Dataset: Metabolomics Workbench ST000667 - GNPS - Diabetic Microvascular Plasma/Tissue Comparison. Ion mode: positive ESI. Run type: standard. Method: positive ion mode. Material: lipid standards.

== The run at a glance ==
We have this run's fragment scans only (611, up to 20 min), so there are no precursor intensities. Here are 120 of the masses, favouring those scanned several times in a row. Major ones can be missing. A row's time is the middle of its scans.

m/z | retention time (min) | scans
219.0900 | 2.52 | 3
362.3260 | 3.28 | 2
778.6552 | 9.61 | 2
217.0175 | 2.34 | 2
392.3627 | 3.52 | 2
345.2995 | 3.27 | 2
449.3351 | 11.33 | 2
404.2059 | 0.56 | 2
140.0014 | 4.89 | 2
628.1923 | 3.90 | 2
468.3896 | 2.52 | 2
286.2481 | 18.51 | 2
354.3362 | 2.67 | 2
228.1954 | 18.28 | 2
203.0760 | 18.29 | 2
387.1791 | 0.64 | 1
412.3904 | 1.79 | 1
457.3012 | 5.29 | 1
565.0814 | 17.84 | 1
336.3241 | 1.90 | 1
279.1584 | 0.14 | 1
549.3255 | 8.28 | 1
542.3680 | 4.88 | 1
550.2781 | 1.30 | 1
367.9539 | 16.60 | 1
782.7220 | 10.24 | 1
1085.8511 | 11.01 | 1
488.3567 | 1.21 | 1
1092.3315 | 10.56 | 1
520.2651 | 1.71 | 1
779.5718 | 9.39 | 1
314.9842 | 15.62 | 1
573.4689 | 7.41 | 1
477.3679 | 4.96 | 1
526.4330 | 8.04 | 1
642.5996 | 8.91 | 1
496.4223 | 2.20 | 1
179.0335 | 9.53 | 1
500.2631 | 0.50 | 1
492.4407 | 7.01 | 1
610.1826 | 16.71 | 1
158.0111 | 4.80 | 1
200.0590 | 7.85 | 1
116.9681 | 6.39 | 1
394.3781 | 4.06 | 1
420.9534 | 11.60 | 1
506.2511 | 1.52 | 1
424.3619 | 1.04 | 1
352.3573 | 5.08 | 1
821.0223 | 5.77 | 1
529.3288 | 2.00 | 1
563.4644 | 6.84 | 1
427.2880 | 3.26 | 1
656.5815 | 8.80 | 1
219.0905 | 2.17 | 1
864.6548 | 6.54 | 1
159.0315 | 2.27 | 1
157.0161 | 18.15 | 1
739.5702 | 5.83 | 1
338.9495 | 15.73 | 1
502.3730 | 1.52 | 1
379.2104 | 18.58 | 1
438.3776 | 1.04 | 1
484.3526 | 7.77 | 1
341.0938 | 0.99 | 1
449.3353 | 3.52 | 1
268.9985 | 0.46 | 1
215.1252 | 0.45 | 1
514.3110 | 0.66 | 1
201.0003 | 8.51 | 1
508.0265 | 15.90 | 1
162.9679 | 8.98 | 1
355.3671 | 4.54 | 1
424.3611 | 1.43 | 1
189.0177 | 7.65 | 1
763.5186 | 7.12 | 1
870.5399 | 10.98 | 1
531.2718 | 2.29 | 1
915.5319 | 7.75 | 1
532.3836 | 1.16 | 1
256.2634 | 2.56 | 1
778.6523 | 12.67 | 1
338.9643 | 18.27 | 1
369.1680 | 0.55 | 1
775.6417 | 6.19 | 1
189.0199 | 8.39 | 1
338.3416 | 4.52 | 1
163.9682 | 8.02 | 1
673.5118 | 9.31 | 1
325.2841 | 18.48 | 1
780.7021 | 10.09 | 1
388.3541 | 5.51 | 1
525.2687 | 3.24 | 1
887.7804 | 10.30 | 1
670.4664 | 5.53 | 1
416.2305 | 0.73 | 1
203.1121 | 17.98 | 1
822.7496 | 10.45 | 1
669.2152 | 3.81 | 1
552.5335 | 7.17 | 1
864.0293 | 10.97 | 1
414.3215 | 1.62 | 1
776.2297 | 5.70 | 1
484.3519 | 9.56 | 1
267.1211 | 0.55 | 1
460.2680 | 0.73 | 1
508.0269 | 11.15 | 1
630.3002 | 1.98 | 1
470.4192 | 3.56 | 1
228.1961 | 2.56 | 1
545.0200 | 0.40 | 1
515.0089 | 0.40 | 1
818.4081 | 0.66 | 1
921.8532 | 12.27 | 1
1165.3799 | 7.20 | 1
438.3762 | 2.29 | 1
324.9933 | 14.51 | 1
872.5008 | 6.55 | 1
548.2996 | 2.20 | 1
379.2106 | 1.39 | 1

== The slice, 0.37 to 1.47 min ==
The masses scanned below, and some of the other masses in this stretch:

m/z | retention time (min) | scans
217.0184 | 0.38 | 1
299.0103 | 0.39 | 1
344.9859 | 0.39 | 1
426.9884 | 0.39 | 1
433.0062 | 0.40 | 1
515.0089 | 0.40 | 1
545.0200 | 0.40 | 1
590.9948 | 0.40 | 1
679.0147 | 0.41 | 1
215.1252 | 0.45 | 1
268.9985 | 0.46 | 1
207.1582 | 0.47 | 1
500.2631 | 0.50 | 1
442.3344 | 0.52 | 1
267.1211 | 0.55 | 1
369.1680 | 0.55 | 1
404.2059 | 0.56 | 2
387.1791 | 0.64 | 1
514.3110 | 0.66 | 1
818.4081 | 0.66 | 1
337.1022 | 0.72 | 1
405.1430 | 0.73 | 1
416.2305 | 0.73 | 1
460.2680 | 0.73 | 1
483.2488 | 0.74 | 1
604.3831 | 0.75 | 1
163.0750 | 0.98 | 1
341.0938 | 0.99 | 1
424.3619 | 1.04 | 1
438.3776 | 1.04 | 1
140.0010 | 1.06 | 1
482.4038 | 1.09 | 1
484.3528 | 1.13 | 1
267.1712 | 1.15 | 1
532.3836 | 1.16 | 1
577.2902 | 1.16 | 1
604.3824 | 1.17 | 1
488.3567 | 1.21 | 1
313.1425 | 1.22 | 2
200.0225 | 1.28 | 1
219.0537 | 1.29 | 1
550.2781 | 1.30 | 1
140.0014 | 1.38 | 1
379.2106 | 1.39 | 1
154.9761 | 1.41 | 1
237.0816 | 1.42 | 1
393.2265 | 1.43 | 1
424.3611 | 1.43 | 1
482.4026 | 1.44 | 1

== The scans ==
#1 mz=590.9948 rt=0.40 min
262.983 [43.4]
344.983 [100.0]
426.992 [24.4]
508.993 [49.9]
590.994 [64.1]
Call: Likely inorganic or metal-containing ion.

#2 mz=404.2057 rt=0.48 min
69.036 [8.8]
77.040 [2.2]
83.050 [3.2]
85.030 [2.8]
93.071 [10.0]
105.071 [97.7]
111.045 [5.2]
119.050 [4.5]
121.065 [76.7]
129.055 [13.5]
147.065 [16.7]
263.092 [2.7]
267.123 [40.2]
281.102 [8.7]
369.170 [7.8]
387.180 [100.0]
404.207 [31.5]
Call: Ion C22H30NO6+, likely [M+NH4]+ of C22H26O6; structure open.
Ranked candidates for C22H26O6 [M+NH4]+:
0.47 Cc1ccc(C2OC3COC(c4ccc(C)cc4)OC3C(C(O)CO)O2)cc1
0.06 Cc1cccc(C2OC3COC(c4cccc(C)c4)OC3C(C(O)CO)O2)c1
0.05 Cc1ccccc1C1OC2COC(c3ccccc3C)OC2C(C(O)CO)O1
0.04 Cc1ccc(C2OCC(C3OC(c4ccc(C)cc4)OC3C(O)CO)O2)cc1
0.38 none of these
Peak assignments:
111.045 C6H7O2+
119.050 C8H7O+
121.065 C8H9O+
129.055 C6H9O3+
147.065 C6H11O4+
267.123 C14H19O5+
281.102 C14H17O6+
369.170 C22H25O5+
387.180 C22H27O6+
404.207 C22H30NO6+ (precursor)

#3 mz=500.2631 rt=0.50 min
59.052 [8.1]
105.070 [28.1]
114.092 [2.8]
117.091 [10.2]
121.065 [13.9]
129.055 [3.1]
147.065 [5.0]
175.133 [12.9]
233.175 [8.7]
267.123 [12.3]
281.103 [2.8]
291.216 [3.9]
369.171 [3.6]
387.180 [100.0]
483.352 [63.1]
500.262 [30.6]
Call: Fragments with one fitting formula: 121.065 C8H9O+, 105.070 C8H9+. No formula scored well. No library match.

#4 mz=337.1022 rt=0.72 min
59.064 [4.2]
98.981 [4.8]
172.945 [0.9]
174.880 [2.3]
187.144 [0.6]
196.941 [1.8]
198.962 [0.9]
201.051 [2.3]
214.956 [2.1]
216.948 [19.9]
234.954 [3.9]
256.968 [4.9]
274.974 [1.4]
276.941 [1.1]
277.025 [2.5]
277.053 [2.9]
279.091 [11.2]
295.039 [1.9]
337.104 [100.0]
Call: Best ion formula, uncertain: C18H18NaO5+. Another ion of the same compound would help confirm this.

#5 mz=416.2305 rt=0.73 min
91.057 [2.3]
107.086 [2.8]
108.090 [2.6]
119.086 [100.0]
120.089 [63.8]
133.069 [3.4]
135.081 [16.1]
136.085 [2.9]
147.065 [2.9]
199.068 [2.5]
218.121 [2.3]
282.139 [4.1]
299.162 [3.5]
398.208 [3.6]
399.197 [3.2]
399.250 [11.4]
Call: Fragments with one fitting formula: 135.081 C9H11O+, 119.086 C9H11+. No formula scored well. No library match.

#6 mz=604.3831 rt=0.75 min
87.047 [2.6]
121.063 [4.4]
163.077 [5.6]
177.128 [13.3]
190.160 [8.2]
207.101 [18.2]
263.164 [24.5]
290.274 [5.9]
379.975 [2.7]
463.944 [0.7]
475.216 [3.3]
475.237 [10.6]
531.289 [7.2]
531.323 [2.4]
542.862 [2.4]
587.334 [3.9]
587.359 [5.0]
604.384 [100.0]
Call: Best ion formula, uncertain: C34H54NO8+. The call may need more than this one scan.
Peak assignments:
177.128 C12H17O+
190.160 C13H20N+
207.101 C12H15O3+
263.164 C16H23O3+
587.359 C34H51O8+
604.384 C34H54NO8+ (precursor)

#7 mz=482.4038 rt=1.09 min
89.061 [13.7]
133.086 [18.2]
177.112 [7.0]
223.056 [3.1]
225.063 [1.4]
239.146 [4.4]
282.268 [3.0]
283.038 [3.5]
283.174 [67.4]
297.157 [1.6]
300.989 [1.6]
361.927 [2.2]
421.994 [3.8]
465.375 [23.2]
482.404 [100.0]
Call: Ion C25H56NO7+, likely [M+NH4]+ of C25H52O7; structure open. Class: Organooxygen compounds.
Ranked candidates for C25H52O7 [M+NH4]+:
0.20 CCCCCCCCCCCCCOCCOCCOCCOCCOCCOCCO
0.10 CCCCCCCCCCCC(C)OCCOCCOCCOCCOCCOCCO (in silico)
0.70 none of these
Peak assignments:
283.174 C12H27O7+
465.375 C25H53O7+
482.404 C25H56NO7+ (precursor)

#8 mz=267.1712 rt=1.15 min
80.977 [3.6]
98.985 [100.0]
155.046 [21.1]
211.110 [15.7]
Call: [M+H]+ of C12H27O4P: Tributyl phosphate, CCCCOP(=O)(OCCCC)OCCCC. Class: Organic phosphoric acids and derivatives.
Ranked candidates for C12H27O4P [M+H]+:
0.92 Tributyl phosphate, CCCCOP(=O)(OCCCC)OCCCC
0.08 none of these
Peak assignments:
98.985 H4O4P+
155.046 C4H12O4P+
211.110 C8H20O4P+ from *OP(=O)(OCCCC)OCCCC

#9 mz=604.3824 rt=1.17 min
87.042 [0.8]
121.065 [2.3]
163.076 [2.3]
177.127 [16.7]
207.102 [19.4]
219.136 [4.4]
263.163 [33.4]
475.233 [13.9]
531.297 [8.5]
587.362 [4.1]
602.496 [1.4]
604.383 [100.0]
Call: Cc1cc(CCC(=O)OCCOCCOCCOC(=O)CCc2cc(C)c(O)c(C(C)(C)C)c2)cc(C(C)(C)C)c1O or a close isomer (C34H50O8, [M+NH4]+). Class: Benzene and substituted derivatives.
Ranked candidates for C34H50O8 [M+NH4]+:
0.40 Cc1cc(CCC(=O)OCCOCCOCCOC(=O)CCc2cc(C)c(O)c(C(C)(C)C)c2)cc(C(C)(C)C)c1O
0.05 Cc1cc(O)c(C(C)(C)C)cc1CCC(=O)OCCOCCOCCOC(=O)CCc1cc(C(C)(C)C)c(O)cc1C
0.55 none of these
Peak assignments:
121.065 C8H9O+
163.076 C10H11O2+
177.127 C12H17O+
207.102 C12H15O3+
263.163 C16H23O3+
475.233 C26H35O8+
531.297 C30H43O8+
604.383 C34H54NO8+ (precursor)

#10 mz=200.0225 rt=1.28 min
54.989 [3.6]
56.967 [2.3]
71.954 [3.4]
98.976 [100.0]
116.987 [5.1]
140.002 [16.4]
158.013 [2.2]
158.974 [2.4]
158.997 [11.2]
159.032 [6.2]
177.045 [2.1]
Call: Probably not a sample metabolite as such: calcium adduct ion, CaC6H10NO4+.

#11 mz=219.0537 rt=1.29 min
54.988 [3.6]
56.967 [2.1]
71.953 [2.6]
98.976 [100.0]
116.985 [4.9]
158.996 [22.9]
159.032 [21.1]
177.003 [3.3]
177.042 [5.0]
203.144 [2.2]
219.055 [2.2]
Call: Likely metal adduct ion.

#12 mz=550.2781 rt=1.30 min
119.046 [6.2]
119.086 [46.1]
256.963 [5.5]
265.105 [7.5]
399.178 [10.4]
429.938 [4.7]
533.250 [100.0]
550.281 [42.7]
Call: Best ion formula, uncertain: C32H40NO7+.
Peak assignments:
119.086 C9H11+
399.178 C23H27O6+
533.250 C32H37O7+
550.281 C32H40NO7+ (precursor)

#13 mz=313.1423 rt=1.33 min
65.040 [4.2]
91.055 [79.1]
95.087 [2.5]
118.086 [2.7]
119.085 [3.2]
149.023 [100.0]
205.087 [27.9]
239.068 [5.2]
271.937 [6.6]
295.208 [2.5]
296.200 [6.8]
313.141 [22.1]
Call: [M+H]+ of C19H20O4; probably Benzyl butyl phthalate, CCCCOC(=O)c1ccccc1C(=O)OCc1ccccc1 or a near isomer. Class: Benzene and substituted derivatives.
Ranked candidates for C19H20O4 [M+H]+:
0.45 Benzyl butyl phthalate, CCCCOC(=O)c1ccccc1C(=O)OCc1ccccc1
0.55 none of these
Peak assignments:
91.055 C7H7+
149.023 C8H5O3+
205.087 C12H13O3+
313.141 C19H21O4+ (precursor)

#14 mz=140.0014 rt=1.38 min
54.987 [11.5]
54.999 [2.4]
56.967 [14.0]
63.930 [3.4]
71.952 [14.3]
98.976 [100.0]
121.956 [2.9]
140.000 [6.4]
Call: Likely inorganic or metal-containing ion.

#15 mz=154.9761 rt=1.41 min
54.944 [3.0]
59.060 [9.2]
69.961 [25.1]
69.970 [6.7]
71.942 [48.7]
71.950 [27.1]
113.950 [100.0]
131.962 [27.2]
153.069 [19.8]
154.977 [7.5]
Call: Likely inorganic or metal-containing ion.

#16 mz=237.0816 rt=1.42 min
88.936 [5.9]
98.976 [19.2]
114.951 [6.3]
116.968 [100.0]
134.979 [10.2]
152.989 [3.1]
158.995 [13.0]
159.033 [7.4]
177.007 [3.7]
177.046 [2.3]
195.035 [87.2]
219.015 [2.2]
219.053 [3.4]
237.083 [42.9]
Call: Likely inorganic or metal-containing ion.

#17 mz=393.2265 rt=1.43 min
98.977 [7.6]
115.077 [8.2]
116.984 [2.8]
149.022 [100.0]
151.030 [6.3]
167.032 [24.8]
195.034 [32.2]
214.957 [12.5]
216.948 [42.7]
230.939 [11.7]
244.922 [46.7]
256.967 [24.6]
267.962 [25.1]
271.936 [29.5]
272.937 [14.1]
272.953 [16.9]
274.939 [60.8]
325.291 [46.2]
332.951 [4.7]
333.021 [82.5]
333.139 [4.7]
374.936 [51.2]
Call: Best ion formula, uncertain: C22H33O6+. Some main peaks are unassigned, so the spectrum may be mixed.

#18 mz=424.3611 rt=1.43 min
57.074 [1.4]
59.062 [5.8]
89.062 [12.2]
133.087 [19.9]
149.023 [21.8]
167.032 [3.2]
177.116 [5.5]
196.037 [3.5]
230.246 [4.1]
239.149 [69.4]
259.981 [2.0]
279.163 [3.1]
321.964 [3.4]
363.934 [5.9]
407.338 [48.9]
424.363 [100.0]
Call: Laureth-5, CCCCCCCCCCCCOCCOCCOCCOCCOCCO or a close isomer (C22H46O6, [M+NH4]+). Class: Organooxygen compounds.
Ranked candidates for C22H46O6 [M+NH4]+:
0.47 Laureth-5, CCCCCCCCCCCCOCCOCCOCCOCCOCCO
0.04 CCCCCCCCCCC(C)OCCOCCOCCOCCOCCO
0.49 none of these
Peak assignments:
239.149 C10H23O6+
407.338 C22H47O6+
424.363 C22H50NO6+ (precursor)

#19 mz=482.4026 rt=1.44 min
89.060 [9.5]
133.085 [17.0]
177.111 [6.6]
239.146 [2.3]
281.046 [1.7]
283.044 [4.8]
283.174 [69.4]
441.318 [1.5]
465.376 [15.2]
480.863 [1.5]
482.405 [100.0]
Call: Ion C25H56NO7+, likely [M+NH4]+ of C25H52O7; structure open. Class: Organooxygen compounds.
Ranked candidates for C25H52O7 [M+NH4]+:
0.20 CCCCCCCCCCCCCOCCOCCOCCOCCOCCOCCO
0.10 CCCCCCCCCCCC(C)OCCOCCOCCOCCOCCOCCO (in silico)
0.70 none of these
Peak assignments:
283.174 C12H27O7+
465.376 C25H53O7+
482.405 C25H56NO7+ (precursor)

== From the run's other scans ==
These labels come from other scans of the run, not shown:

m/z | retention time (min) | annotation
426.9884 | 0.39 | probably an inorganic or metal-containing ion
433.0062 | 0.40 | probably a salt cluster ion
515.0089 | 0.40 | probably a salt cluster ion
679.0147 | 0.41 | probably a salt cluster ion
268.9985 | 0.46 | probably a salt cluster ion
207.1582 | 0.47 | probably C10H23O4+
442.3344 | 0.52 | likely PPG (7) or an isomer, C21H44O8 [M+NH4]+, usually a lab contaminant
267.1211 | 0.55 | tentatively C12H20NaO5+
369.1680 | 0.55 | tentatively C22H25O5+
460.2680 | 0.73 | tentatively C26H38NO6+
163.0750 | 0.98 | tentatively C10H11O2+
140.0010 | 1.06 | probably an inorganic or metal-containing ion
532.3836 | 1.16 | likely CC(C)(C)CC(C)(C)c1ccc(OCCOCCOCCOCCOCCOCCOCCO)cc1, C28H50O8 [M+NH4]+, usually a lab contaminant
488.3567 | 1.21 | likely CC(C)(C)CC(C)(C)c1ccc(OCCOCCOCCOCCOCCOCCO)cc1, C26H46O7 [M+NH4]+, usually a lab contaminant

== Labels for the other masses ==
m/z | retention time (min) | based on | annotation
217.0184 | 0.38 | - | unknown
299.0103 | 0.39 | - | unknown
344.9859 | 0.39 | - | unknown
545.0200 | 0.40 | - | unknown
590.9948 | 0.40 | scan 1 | probably an inorganic or metal-containing ion
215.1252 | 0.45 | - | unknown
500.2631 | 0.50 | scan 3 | unknown
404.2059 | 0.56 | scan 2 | probably C22H26O6 [M+NH4]+
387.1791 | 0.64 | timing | probably [M+H]+ of the molecule that gives 404.2059 (C22H26O6)
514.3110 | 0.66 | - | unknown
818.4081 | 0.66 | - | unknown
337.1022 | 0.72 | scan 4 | tentatively C18H18NaO5+
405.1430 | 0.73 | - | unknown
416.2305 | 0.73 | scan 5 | unknown
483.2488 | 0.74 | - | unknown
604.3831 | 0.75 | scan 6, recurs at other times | tentatively C34H54NO8+ (perhaps background, or a peak's tail)
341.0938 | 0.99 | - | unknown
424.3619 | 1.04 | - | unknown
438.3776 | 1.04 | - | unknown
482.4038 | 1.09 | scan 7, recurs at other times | probably C25H52O7 [M+NH4]+ (perhaps background, or a peak's tail)
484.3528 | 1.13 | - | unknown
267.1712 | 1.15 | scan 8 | Tributyl phosphate, C12H27O4P [M+H]+, usually a lab contaminant
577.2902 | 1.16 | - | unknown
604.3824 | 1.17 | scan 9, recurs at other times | Cc1cc(CCC(=O)OCCOCCOCCOC(=O)CCc2cc(C)c(O)c(C(C)(C)C)c2)cc(C(C)(C)C)c1O or an isomer, C34H50O8 [M+NH4]+, usually a lab contaminant (perhaps background, or a peak's tail)
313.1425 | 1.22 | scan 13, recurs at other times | likely Benzyl butyl phthalate or an isomer, C19H20O4 [M+H]+, usually a lab contaminant (perhaps background, or a peak's tail)
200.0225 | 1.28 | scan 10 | probably a calcium adduct ion
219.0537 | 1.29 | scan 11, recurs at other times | probably a metal adduct ion (perhaps background, or a peak's tail)
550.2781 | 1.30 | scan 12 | tentatively C32H40NO7+
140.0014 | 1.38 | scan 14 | probably an inorganic or metal-containing ion
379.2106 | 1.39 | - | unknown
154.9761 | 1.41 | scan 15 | probably an inorganic or metal-containing ion
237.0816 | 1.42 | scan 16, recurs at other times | probably an inorganic or metal-containing ion (perhaps background, or a peak's tail)
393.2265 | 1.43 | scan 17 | tentatively C22H33O6+ (the spectrum may be mixed)
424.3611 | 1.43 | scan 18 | Laureth-5 or an isomer, C22H46O6 [M+NH4]+, usually a lab contaminant
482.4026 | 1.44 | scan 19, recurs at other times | probably C25H52O7 [M+NH4]+ (perhaps background, or a peak's tail)

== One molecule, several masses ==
- At 0.56 min, 2 masses probably come from one molecule, C22H26O6: 404.2059 [M+NH4]+ and 387.1791 [M+H]+.